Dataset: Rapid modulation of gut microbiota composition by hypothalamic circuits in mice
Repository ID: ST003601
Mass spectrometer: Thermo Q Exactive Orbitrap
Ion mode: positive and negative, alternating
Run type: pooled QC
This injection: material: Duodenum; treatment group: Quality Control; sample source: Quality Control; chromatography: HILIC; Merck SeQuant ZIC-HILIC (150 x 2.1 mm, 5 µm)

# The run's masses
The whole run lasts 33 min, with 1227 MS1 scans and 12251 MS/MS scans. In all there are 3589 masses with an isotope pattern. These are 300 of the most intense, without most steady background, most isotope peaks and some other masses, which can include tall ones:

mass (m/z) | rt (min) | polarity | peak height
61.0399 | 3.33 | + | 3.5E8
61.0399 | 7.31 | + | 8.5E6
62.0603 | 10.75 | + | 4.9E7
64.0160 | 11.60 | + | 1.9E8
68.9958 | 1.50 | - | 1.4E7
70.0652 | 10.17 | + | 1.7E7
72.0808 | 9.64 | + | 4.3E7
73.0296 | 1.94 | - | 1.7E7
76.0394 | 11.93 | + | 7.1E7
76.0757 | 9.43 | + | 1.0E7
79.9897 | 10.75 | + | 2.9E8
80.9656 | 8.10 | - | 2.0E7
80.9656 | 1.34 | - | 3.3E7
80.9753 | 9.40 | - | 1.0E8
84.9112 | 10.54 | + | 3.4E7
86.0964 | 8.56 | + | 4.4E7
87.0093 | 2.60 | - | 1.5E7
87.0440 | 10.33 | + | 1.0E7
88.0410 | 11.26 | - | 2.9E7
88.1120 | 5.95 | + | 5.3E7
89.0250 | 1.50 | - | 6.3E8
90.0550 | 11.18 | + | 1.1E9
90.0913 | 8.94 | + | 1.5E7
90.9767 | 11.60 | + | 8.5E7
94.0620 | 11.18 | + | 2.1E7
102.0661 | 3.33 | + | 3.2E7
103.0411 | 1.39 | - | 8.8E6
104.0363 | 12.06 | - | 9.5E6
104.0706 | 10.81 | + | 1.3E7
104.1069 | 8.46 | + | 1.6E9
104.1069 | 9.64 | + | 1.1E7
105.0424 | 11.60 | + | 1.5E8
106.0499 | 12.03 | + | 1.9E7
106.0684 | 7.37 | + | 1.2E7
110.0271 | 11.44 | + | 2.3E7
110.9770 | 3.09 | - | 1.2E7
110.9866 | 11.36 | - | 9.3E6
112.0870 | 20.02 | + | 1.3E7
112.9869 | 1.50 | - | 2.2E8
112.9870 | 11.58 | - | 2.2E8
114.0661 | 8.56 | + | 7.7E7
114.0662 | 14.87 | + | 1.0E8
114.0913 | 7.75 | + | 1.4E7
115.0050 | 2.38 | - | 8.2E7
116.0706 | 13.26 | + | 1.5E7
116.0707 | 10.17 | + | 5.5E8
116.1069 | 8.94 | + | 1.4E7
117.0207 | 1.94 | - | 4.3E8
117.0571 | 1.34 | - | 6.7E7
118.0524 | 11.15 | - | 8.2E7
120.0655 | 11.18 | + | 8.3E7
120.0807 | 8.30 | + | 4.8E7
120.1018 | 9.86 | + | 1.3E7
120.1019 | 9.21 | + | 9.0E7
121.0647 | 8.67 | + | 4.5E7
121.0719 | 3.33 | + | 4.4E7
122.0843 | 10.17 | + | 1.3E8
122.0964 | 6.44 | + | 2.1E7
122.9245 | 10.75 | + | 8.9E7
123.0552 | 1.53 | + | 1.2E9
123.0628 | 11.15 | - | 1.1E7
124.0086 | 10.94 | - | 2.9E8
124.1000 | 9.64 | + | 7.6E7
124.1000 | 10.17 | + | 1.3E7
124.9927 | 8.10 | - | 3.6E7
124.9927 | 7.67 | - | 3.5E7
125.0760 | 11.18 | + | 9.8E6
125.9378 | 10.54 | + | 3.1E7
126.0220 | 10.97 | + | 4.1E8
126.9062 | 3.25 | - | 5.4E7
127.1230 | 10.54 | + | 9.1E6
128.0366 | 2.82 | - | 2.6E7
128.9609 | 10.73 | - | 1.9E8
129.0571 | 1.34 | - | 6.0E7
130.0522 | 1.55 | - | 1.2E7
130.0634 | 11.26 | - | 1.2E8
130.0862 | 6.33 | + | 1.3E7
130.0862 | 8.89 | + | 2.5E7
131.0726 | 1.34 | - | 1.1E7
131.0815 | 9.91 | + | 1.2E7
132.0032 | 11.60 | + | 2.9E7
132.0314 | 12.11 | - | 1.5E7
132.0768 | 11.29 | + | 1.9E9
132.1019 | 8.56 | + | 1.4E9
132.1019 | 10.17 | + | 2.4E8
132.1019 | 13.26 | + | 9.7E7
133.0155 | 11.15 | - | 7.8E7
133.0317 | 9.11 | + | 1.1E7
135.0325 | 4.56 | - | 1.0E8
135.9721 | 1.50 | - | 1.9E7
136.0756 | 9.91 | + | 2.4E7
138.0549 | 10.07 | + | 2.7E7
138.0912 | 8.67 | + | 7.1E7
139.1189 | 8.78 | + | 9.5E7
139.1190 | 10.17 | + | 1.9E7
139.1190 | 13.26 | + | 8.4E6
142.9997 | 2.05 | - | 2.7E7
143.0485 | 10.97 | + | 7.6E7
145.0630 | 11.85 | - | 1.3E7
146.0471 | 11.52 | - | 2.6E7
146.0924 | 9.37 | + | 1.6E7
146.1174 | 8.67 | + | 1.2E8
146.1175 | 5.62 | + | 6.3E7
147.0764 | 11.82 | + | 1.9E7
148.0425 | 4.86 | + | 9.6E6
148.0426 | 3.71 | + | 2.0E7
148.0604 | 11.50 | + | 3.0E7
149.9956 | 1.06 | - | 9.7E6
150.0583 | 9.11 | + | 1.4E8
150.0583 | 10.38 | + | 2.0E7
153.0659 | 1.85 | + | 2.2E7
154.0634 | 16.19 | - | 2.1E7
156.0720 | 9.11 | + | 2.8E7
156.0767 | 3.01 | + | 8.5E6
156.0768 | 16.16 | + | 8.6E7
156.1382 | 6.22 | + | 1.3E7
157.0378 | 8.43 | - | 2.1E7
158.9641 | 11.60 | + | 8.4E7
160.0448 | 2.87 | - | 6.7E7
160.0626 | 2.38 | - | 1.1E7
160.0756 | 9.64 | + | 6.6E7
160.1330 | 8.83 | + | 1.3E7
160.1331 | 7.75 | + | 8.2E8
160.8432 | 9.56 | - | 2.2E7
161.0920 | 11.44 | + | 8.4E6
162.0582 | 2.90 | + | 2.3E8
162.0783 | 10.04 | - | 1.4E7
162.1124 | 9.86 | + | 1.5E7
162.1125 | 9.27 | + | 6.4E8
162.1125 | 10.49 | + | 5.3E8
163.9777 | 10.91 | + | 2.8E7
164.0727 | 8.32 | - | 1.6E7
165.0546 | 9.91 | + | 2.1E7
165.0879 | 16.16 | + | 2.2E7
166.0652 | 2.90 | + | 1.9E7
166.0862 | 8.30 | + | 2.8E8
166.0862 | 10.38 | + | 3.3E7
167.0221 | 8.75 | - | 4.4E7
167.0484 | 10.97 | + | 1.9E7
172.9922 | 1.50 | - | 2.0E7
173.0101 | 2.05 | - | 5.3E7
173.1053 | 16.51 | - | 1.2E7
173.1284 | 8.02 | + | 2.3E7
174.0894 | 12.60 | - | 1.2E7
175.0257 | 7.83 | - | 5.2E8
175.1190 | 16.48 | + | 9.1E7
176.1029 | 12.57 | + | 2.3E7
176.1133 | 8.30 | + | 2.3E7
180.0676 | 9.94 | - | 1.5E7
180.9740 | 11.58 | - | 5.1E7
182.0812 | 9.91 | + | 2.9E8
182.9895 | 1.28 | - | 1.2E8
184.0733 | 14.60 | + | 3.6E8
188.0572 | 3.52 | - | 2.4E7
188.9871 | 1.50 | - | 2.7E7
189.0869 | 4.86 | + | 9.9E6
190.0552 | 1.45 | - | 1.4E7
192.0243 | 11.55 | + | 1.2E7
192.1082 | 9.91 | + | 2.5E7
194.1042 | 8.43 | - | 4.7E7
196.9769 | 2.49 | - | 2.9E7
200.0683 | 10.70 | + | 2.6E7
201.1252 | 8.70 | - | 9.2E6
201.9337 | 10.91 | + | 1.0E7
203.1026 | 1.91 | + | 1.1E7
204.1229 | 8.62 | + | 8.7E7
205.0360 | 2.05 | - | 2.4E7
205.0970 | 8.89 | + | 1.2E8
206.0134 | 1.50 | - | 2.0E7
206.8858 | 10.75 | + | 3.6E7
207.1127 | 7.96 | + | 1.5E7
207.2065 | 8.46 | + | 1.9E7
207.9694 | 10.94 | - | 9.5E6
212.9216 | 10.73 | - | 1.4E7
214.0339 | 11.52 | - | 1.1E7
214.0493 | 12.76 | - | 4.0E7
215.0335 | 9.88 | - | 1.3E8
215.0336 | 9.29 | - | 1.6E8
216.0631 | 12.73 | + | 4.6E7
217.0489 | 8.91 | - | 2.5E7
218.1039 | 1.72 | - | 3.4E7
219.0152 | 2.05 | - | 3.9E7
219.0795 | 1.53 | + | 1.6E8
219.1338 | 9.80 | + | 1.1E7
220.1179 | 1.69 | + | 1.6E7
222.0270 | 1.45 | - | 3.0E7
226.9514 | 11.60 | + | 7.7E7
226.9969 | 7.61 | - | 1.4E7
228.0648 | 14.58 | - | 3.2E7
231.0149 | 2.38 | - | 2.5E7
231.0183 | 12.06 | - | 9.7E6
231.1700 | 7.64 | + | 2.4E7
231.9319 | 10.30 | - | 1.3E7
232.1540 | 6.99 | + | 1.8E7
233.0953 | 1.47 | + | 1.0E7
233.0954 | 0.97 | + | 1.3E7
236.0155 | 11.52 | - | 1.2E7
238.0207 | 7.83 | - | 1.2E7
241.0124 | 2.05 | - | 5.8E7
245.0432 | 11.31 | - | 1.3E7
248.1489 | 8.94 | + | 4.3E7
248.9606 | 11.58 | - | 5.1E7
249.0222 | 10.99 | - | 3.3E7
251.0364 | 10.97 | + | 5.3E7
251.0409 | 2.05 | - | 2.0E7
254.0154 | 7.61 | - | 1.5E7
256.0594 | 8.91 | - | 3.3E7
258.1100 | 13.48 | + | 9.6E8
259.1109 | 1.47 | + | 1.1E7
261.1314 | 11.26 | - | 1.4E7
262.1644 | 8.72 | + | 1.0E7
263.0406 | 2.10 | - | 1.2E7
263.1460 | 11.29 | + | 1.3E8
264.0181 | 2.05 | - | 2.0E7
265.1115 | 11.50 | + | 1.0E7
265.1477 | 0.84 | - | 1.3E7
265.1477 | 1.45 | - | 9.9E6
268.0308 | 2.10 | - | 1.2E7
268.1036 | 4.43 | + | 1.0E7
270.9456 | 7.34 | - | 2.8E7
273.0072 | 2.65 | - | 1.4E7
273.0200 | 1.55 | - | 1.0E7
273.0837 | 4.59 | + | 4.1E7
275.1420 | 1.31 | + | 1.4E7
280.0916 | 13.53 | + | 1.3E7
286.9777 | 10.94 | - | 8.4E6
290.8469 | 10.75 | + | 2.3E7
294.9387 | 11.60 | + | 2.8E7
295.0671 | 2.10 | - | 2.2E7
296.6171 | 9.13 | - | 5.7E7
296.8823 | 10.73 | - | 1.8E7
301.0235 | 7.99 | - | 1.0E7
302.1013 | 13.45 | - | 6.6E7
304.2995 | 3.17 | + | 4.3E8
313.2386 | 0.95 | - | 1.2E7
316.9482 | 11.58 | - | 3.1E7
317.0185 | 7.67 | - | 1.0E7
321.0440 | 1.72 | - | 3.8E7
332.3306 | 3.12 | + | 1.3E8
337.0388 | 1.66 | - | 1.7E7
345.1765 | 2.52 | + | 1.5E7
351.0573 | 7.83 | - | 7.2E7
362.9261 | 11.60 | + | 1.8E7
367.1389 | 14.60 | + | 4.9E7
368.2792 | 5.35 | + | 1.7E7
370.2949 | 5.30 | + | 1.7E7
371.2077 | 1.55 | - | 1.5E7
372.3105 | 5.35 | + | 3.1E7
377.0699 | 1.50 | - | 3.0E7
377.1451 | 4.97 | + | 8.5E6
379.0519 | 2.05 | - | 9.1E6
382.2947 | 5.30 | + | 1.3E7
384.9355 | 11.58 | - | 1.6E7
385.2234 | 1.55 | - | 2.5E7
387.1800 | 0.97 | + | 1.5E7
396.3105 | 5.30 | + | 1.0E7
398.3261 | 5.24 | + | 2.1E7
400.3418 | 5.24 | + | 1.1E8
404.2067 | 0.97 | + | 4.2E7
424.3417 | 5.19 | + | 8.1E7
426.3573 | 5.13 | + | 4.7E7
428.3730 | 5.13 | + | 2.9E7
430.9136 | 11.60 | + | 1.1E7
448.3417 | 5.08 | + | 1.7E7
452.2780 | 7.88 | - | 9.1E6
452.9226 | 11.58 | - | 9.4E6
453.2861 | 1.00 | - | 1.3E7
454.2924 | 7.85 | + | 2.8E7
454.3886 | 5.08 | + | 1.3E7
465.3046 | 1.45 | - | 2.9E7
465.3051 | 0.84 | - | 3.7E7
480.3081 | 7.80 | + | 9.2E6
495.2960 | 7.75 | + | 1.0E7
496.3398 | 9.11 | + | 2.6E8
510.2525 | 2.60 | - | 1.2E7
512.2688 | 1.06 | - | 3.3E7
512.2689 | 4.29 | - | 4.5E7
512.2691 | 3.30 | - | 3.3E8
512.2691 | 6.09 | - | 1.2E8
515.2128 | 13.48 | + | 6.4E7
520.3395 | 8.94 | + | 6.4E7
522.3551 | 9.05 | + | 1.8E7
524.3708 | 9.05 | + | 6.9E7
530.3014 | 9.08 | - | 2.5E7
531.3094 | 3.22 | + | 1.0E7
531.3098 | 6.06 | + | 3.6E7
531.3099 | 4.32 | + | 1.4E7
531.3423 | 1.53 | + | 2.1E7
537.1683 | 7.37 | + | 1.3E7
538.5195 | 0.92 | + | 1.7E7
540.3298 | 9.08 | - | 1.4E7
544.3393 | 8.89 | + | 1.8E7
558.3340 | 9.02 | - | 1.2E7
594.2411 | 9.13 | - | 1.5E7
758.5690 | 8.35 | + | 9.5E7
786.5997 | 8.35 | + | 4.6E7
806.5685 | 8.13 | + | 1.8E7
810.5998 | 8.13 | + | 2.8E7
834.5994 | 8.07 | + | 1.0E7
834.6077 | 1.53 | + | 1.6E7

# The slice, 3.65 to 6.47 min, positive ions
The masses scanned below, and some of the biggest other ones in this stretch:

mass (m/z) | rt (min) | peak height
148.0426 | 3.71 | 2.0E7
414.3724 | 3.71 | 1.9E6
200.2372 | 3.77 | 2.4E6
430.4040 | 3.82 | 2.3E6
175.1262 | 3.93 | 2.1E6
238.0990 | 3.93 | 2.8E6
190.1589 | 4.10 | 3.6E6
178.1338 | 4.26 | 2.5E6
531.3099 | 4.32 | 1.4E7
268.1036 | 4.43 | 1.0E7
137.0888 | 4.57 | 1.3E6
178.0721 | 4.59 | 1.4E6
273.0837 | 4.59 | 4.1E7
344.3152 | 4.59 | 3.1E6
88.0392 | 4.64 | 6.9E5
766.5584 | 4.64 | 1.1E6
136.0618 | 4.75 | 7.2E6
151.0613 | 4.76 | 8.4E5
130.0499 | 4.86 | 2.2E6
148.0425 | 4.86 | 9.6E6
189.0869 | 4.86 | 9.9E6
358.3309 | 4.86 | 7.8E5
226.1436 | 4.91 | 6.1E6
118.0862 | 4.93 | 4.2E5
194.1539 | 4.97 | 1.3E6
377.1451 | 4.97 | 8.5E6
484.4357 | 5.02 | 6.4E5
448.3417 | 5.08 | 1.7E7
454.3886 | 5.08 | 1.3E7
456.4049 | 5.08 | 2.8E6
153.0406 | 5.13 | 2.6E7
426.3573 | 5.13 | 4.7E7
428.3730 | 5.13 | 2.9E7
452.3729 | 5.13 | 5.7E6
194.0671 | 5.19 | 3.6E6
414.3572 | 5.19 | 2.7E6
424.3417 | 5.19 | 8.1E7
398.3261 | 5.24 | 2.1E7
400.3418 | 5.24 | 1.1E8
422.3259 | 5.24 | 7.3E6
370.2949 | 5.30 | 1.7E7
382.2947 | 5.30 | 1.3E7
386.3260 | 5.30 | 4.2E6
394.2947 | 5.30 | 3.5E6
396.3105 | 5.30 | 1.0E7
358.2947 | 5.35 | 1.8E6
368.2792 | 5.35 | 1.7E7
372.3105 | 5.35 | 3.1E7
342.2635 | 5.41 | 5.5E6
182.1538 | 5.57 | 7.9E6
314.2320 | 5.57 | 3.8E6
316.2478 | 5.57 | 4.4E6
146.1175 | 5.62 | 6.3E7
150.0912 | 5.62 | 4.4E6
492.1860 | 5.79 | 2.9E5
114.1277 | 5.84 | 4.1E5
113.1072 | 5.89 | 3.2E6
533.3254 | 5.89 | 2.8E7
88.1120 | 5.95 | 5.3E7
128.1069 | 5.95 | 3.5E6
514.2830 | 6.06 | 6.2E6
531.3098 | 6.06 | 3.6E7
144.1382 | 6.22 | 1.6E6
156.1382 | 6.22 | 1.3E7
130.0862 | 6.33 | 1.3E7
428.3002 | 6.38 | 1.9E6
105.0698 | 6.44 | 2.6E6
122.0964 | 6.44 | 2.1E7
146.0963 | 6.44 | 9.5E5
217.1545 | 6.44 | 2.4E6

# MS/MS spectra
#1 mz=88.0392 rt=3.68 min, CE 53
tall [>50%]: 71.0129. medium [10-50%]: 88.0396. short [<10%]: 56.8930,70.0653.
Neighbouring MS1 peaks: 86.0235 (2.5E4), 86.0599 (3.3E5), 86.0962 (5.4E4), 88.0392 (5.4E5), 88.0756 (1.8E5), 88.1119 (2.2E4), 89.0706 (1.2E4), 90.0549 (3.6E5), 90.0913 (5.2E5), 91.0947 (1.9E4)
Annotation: Composition C3H6NO2+; not identified further.
Peaks:
71.0129: C3H3O2+ (loss of NH3)
88.0396: precursor

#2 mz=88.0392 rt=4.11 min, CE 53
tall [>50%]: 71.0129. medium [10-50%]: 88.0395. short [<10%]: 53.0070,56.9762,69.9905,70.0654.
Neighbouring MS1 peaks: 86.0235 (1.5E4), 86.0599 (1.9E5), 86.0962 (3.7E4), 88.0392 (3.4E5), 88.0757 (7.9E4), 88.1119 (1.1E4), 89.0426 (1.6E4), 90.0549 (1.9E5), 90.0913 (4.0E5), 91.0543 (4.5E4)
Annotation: Composition C3H6NO2+; not identified further.
Peaks:
71.0129: C3H3O2+ (loss of NH3)
88.0395: precursor

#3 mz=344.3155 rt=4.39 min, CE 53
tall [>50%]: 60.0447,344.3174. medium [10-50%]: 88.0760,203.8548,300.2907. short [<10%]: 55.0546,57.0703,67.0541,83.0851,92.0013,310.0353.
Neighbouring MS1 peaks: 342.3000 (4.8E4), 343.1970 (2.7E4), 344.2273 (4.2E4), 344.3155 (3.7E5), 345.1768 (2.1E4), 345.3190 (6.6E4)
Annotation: Tentative composition C20H42NO3+.
Peaks:
55.0546: C4H7+
57.0703: C4H9+
60.0447: C2H6NO+
67.0541: C5H7+
83.0851: C6H11+
88.0760: C4H10NO+
300.2907: C18H38NO2+ (loss of C2H4O)
344.3174: precursor
Candidates for C20H41NO3 [M+H]+, with the chance of each:
4-(hydroxymethyl)-2-methyl-6-tetradecyl-1,3-oxazinan-5-ol, CCCCCCCCCCCCCCC1OC(C)NC(CO)C1O (0.07)
other (0.93)

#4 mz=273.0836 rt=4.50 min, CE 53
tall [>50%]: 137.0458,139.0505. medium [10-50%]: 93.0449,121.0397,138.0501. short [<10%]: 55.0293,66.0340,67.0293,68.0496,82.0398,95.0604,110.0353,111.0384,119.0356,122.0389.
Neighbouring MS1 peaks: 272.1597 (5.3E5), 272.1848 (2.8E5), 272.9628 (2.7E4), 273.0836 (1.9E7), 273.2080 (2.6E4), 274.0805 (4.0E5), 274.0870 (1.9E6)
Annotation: The ion at 137.0458 would be the monomer if this is a proton-bound dimer. Low-mass fragments fit 139.0505 C6H7N2O2+, 137.0458 C5H5N4O+, 119.0356 C5H3N4+, 110.0353 C4H4N3O+, 95.0604 C5H7N2+, 93.0449 C5H5N2+, 66.0340 C4H4N+, 55.0293 C2H3N2+. Ranked ion formulas (unconfirmed): C9H13N4O6+, score 0.24.

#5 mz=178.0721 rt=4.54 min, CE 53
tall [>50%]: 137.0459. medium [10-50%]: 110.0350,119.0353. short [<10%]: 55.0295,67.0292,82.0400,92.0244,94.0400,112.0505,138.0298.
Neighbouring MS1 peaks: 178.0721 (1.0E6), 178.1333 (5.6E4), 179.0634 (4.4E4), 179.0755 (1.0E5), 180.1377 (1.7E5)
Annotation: Composition C7H8N5O+; not identified further.
Peaks:
55.0295: C2H3N2+ (loss of C5H5N3O)
82.0400: C3H4N3+ (loss of C4H4N2O)
94.0400: C4H4N3+ (loss of C3H4N2O)
110.0350: C4H4N3O+ (loss of C3H4N2)
119.0353: C5H3N4+ (loss of C2H5NO)
137.0459: C5H5N4O+ (loss of C2H3N)

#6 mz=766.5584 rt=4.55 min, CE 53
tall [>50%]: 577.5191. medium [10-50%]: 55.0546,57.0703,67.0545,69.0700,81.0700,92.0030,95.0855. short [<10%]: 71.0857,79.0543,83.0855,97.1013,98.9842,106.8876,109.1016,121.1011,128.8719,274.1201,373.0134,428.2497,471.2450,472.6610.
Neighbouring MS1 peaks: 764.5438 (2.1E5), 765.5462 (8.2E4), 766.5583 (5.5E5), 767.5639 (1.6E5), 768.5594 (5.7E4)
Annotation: Level 3: PG 34:1 | C40H77O10P | [M+NH4]+.
Peaks:
55.0546: C4H7+
57.0703: C4H9+
67.0545: C5H7+
69.0700: C5H9+
71.0857: C5H11+
79.0543: C6H7+
81.0700: C6H9+
83.0855: C6H11+
95.0855: C7H11+
97.1013: C7H13+
98.9842: H4O4P+
109.1016: C8H13+
577.5191: C37H69O4+

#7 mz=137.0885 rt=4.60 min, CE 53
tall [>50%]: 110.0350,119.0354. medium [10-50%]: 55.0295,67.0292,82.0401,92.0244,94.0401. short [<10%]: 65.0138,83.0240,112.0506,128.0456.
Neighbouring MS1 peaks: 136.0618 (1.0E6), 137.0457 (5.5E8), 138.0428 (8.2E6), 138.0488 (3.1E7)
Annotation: Not annotated. The spectrum may be mixed.

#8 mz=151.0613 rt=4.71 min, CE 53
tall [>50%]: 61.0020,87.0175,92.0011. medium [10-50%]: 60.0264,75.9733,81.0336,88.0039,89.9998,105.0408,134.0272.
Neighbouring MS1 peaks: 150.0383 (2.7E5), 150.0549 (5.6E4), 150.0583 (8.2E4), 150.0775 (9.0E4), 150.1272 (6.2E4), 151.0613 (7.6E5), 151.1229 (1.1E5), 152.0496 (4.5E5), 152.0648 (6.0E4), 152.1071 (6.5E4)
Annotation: Composition C6H7N4O+; not identified further. This scan alone may not settle the call. Some main peaks are unassigned, so the spectrum may be mixed.

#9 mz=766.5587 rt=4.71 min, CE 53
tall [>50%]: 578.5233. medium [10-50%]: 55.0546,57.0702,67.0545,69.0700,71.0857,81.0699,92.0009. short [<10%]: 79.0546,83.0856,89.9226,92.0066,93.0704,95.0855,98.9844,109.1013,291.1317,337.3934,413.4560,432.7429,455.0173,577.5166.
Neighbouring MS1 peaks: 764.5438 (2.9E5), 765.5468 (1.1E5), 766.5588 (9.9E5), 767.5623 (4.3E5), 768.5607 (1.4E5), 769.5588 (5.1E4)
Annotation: Composition C40H81NO10P+; not identified further. This scan alone may not settle the call.

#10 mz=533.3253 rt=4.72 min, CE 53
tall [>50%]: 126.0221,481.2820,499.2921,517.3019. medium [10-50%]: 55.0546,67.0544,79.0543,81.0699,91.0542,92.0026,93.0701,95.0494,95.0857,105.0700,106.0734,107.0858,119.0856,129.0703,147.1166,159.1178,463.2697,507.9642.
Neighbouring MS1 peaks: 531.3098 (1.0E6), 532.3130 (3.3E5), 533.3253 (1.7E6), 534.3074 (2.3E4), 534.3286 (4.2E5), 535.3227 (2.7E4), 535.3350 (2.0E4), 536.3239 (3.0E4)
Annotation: Tentative composition C26H49N2O7S+.
Peaks:
55.0546: C4H7+
67.0544: C5H7+
79.0543: C6H7+
81.0699: C6H9+
91.0542: C7H7+
93.0701: C7H9+
95.0494: C6H7O+
95.0857: C7H11+
105.0700: C8H9+
107.0858: C8H11+
119.0856: C9H11+
126.0221: C2H8NO3S+
129.0703: C10H9+
147.1166: C11H15+
159.1178: C12H15+

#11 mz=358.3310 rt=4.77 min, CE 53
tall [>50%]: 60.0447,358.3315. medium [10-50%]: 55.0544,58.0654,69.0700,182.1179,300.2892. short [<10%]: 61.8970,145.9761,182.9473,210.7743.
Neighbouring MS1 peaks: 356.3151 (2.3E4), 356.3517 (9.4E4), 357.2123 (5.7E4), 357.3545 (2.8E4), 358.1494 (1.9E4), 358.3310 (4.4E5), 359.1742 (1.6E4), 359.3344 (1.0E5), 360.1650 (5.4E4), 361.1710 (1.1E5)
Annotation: Tentative composition C21H44NO3+.
Peaks:
55.0544: C4H7+
58.0654: C3H8N+
60.0447: C2H6NO+
69.0700: C5H9+
300.2892: C18H38NO2+ (loss of C3H6O)
358.3315: precursor

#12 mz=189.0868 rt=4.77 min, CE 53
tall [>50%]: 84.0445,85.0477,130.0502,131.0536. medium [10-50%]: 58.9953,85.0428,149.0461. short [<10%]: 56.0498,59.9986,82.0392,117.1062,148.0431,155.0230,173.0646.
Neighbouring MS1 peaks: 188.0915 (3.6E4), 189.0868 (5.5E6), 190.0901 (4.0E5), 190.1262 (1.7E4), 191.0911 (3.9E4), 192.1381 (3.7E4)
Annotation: Composition C7H13N2O4+; not identified further. Some main peaks are unassigned, so the spectrum may be mixed.

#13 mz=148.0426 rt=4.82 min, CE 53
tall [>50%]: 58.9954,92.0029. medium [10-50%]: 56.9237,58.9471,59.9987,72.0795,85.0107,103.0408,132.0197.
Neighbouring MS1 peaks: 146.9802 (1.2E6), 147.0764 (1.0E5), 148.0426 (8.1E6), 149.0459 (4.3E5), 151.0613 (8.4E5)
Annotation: Composition C5H10NO2S+; not identified further.

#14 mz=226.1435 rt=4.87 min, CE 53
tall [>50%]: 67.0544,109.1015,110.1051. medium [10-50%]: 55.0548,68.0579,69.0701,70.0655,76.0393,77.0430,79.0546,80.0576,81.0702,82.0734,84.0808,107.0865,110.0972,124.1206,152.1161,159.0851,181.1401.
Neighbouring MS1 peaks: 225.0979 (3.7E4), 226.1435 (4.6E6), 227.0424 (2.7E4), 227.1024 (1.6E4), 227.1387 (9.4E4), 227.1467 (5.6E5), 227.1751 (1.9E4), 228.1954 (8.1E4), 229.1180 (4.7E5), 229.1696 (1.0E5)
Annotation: Tentative composition C12H20NO3+.
Peaks:
55.0548: C4H7+ (loss of C8H13NO3)
67.0544: C5H7+ (loss of C7H13NO3)
69.0701: C5H9+ (loss of C7H11NO3)
70.0655: C4H8N+ (loss of C8H12O3)
76.0393: C2H6NO2+ (loss of C10H14O)
79.0546: C6H7+ (loss of C6H13NO3)
81.0702: C6H9+ (loss of C6H11NO3)
84.0808: C5H10N+ (loss of C7H10O3)
107.0865: C8H11+ (loss of C4H9NO3)
109.1015: C8H13+ (loss of C4H7NO3)
110.0972: C7H12N+ (loss of C5H8O3)

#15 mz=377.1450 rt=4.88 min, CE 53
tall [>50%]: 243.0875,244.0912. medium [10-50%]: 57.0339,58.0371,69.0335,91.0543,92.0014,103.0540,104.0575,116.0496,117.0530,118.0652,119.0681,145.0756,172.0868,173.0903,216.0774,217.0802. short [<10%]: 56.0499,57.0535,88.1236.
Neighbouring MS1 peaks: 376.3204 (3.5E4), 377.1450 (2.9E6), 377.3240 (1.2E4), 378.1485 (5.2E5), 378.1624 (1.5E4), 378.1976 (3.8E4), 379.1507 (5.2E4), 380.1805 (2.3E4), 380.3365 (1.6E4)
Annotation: Composition C17H21N4O6+; not identified further. Class: Pteridines and derivatives.
Peaks:
56.0499: C3H6N+
57.0339: C3H5O+
69.0335: C4H5O+
91.0543: C7H7+
92.0014: C4N2O+•
103.0540: C8H7+
116.0496: C8H6N+
118.0652: C8H8N+
145.0756: C9H9N2+
172.0868: C10H10N3+
216.0774: C11H10N3O2+ (loss of C6H11NO4)

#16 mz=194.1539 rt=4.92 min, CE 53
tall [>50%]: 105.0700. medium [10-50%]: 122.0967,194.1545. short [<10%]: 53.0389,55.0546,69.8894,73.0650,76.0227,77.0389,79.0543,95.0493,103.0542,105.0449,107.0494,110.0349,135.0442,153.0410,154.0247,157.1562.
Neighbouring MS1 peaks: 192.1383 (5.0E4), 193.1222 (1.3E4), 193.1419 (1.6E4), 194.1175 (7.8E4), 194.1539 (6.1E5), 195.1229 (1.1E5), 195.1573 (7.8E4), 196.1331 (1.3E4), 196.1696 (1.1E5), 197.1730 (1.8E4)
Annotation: Ion C12H20NO+, likely [M+H]+ of C12H19NO; structure open.
Peaks:
55.0546: C4H7+ (loss of C8H13NO)
73.0650: C4H9O+ (loss of C8H11N)
79.0543: C6H7+ (loss of C6H13NO)
95.0493: C6H7O+ (loss of C6H13N)
103.0542: C8H7+
105.0700: C8H9+ (loss of C4H11NO)
122.0967: C8H12N+ (loss of C4H8O)
194.1545: precursor
Candidates for C12H19NO [M+H]+, with the chance of each:
2-methyl-2-(2-phenylethylamino)propan-1-ol, CC(C)(CO)NCCc1ccccc1 (in silico) (0.16)
other (0.84)

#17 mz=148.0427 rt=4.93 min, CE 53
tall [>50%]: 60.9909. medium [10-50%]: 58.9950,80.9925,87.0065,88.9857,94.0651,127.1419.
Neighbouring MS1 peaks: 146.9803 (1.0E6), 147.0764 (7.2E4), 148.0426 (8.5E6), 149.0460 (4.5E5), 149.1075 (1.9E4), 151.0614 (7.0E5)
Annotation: Composition C5H10NO2S+; not identified further. This scan alone may not settle the call. Some main peaks are unassigned, so the spectrum may be mixed.

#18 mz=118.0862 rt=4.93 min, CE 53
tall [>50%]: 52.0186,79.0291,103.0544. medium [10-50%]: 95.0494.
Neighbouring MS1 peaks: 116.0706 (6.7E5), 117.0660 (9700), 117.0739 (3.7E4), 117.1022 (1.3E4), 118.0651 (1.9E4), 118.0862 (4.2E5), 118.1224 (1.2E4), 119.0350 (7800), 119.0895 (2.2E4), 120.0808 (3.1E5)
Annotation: Composition C5H12NO2+; not identified further. Some main peaks are unassigned, so the spectrum may be mixed.

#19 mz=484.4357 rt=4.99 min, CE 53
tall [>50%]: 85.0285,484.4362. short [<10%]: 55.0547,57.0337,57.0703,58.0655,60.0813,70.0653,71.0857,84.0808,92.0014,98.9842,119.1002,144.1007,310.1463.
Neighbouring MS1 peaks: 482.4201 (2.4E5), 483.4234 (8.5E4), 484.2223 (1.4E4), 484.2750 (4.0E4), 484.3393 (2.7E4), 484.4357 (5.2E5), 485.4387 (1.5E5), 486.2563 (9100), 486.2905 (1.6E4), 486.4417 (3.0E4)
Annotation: Composition C29H58NO4+; not identified further. Class: Fatty Acyls.
Peaks:
57.0337: C3H5O+
60.0813: C3H10N+
84.0808: C5H10N+
85.0285: C4H5O2+
484.4362: precursor

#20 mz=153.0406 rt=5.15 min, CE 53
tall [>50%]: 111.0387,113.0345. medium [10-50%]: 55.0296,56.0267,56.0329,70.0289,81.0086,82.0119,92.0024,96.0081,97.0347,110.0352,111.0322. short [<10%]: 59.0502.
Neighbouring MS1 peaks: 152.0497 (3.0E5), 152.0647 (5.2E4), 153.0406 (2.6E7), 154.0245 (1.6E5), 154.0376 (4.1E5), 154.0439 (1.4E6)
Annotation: Composition C5H5N4O2+; not identified further.
Peaks:
55.0296: C2H3N2+ (loss of C3H2N2O2)
70.0289: C3H4NO+ (loss of C2HN3O)
81.0086: C3HN2O+ (loss of C2H4N2O)
96.0081: C4H2NO2+ (loss of CH3N3)
110.0352: C4H4N3O+ (loss of HNCO)
113.0345: C4H5N2O2+ (loss of CN2)

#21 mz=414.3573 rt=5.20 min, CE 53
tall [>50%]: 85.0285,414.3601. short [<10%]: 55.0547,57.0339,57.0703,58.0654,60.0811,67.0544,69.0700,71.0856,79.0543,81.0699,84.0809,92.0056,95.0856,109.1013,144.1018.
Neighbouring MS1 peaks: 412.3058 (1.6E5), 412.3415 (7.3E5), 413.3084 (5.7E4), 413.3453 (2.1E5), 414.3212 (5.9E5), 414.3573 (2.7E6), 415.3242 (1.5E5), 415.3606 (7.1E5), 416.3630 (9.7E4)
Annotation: [M+H]+ of CAR 17:0, C24H47NO4 (rule-based lipid annotation).
Peaks:
57.0339: C3H5O+
60.0811: C3H10N+
67.0544: C5H7+
81.0699: C6H9+
84.0809: C5H10N+
85.0285: C4H5O2+
95.0856: C7H11+
414.3601: precursor

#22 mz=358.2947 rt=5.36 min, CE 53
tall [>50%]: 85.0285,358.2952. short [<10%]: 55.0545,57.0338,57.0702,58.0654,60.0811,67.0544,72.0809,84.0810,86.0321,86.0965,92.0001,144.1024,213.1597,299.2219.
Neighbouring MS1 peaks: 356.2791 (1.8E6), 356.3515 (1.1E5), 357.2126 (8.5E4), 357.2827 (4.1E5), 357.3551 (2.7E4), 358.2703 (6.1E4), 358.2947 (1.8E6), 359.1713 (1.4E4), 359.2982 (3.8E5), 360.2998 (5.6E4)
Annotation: Lipid: CAR 13:0 (C20H39NO4, [M+H]+). Branching and the place of the chain on the backbone are not determined.
Peaks:
57.0338: C3H5O+
60.0811: C3H10N+
85.0285: C4H5O2+
358.2952: precursor

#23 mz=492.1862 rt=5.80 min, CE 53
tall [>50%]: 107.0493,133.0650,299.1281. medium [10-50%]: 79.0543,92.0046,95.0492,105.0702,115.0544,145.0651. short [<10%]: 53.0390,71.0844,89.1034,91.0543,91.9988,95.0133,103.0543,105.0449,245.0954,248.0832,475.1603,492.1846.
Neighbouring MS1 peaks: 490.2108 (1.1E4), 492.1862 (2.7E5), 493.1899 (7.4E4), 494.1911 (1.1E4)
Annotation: Composition C24H30NO10+; not identified further. Class: Lignan glycosides.
Peaks:
53.0390: C4H5+
79.0543: C6H7+
91.0543: C7H7+
95.0492: C6H7O+
103.0543: C8H7+
105.0702: C8H9+
107.0493: C7H7O+
115.0544: C9H7+
133.0650: C9H9O+
145.0651: C10H9O+
245.0954: C18H13O+
299.1281: C18H19O4+ (loss of C6H11NO6)
475.1603: C24H27O10+ (loss of NH3)
492.1846: precursor

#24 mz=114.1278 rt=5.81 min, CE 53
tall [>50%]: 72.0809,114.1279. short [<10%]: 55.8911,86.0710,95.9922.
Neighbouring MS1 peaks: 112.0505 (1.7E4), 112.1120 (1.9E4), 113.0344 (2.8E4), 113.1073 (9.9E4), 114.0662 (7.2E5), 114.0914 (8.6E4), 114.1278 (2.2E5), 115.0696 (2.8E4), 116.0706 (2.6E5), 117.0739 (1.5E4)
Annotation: Ion C7H16N+, likely [M+H]+ of C7H15N; structure open. The spectrum may be mixed.
Peaks:
72.0809: C4H10N+ (loss of C3H6)
114.1279: precursor
Candidates for C7H15N [M+H]+, with the chance of each:
2,2-dimethyl-1-propan-2-ylaziridine, CC(C)N1CC1(C)C (0.12)
other (0.88)

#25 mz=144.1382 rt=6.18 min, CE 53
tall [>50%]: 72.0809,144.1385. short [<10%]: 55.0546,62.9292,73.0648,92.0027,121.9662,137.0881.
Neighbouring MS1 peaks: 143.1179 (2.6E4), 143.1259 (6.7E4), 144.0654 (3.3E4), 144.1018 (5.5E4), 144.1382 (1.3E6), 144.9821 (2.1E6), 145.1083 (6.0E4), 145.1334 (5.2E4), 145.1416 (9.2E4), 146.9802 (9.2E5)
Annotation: Ion C8H18NO+, likely [M+H]+ of C8H17NO; structure open.
Peaks:
55.0546: C4H7+ (loss of C4H11NO)
72.0809: C4H10N+ (loss of C4H8O)
73.0648: C4H9O+ (loss of C4H9N)
144.1385: precursor

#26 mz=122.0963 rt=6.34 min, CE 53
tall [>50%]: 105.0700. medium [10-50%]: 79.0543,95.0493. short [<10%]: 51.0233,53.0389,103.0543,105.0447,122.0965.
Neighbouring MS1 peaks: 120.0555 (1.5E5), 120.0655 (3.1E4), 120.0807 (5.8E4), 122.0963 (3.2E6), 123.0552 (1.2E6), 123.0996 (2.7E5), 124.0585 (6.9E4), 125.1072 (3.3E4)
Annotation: Neutral formula C8H11N ([M+H]+); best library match Phenethylamine, SMILES NCCc1ccccc1. Belongs to Benzenoids > Benzene and substituted derivatives.
Peaks:
51.0233: C4H3+ (loss of C4H9N)
53.0389: C4H5+ (loss of C4H7N)
79.0543: C6H7+ (loss of C2H5N)
105.0700: C8H9+ (loss of NH3)
122.0965: precursor

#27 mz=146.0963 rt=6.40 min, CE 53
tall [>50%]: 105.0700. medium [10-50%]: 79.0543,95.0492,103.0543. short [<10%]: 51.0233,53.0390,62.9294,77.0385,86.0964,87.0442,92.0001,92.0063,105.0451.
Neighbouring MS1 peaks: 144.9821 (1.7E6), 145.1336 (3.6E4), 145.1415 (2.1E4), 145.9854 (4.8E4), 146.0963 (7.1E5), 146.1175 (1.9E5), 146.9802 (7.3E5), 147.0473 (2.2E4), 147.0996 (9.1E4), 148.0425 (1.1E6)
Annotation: Composition C10H12N+; not identified further.
Peaks:
79.0543: C6H7+ (loss of C4H5N)
103.0543: C8H7+ (loss of C2H5N)
105.0700: C8H9+ (loss of C2H3N)

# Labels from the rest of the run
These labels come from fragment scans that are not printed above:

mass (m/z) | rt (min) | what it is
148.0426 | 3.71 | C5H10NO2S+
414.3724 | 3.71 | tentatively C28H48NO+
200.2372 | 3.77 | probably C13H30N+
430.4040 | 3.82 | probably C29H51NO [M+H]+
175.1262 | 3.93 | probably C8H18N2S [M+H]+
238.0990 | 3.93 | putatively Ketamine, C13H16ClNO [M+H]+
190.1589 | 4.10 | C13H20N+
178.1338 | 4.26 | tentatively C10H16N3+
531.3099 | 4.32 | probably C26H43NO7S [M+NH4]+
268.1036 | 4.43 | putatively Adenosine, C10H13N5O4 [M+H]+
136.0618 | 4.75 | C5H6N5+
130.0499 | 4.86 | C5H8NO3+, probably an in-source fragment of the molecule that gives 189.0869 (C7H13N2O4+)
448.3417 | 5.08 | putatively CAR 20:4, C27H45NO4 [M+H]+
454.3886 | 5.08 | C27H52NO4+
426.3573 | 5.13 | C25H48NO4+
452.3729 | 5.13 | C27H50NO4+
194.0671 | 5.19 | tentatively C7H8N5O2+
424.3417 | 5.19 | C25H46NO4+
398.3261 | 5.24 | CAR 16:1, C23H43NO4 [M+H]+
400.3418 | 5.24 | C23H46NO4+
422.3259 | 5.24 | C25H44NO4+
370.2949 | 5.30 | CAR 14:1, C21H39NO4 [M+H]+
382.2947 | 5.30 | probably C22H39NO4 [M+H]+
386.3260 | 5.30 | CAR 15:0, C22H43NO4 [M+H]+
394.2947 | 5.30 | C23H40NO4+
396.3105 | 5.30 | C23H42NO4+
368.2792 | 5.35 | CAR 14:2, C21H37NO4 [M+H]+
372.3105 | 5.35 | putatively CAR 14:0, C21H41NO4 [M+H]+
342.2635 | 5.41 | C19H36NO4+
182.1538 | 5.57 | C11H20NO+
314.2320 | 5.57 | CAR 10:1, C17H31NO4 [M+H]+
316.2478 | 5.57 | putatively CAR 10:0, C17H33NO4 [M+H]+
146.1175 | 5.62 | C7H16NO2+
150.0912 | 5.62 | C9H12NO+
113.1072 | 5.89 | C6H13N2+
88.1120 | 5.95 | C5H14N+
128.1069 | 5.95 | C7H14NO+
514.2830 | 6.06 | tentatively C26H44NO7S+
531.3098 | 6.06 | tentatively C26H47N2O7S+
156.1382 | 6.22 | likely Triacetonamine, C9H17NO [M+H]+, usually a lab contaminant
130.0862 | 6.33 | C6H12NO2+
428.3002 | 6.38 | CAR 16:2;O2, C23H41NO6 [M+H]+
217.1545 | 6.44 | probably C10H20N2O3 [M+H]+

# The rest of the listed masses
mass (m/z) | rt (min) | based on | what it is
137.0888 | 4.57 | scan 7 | unknown
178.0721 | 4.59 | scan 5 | C7H8N5O+
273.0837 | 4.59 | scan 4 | unknown
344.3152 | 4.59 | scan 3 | tentatively C20H42NO3+
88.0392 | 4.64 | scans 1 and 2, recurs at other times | C3H6NO2+ (perhaps background, or a peak's tail)
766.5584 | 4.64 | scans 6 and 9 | PG 34:1 or its isomer BMP, C40H77O10P [M+NH4]+
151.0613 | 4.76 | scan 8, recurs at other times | probably C6H7N4O+ (the spectrum may be mixed) (perhaps background, or a peak's tail)
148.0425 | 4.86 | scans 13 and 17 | probably C5H10NO2S+
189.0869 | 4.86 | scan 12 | probably C7H13N2O4+ (the spectrum may be mixed)
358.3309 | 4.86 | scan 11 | tentatively C21H44NO3+
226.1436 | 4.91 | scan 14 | tentatively C12H20NO3+
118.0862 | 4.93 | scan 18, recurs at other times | probably C5H12NO2+ (the spectrum may be mixed) (perhaps background, or a peak's tail)
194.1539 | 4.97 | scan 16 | probably C12H19NO [M+H]+
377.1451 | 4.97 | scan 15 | C17H21N4O6+
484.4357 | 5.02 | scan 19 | C29H58NO4+
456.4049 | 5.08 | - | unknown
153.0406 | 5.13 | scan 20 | C5H5N4O2+
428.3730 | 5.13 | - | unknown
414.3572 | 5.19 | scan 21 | CAR 17:0, C24H47NO4 [M+H]+
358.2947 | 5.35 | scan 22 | CAR 13:0, C20H39NO4 [M+H]+
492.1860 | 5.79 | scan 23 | C24H30NO10+
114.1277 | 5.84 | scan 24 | probably C7H15N [M+H]+ (the spectrum may be mixed)
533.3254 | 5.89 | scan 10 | tentatively C26H49N2O7S+
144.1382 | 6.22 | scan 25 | probably C8H17NO [M+H]+
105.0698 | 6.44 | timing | probably [M+H-NH3]+ of the molecule that gives 122.0964 (putatively Phenethylamine)
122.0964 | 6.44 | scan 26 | putatively Phenethylamine, C8H11N [M+H]+
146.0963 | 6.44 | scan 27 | C10H12N+

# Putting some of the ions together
- At 6.44 min, 2 masses probably come from one molecule, putatively Phenethylamine (C8H11N): 122.0964 [M+H]+ and 105.0698 [M+H-NH3]+.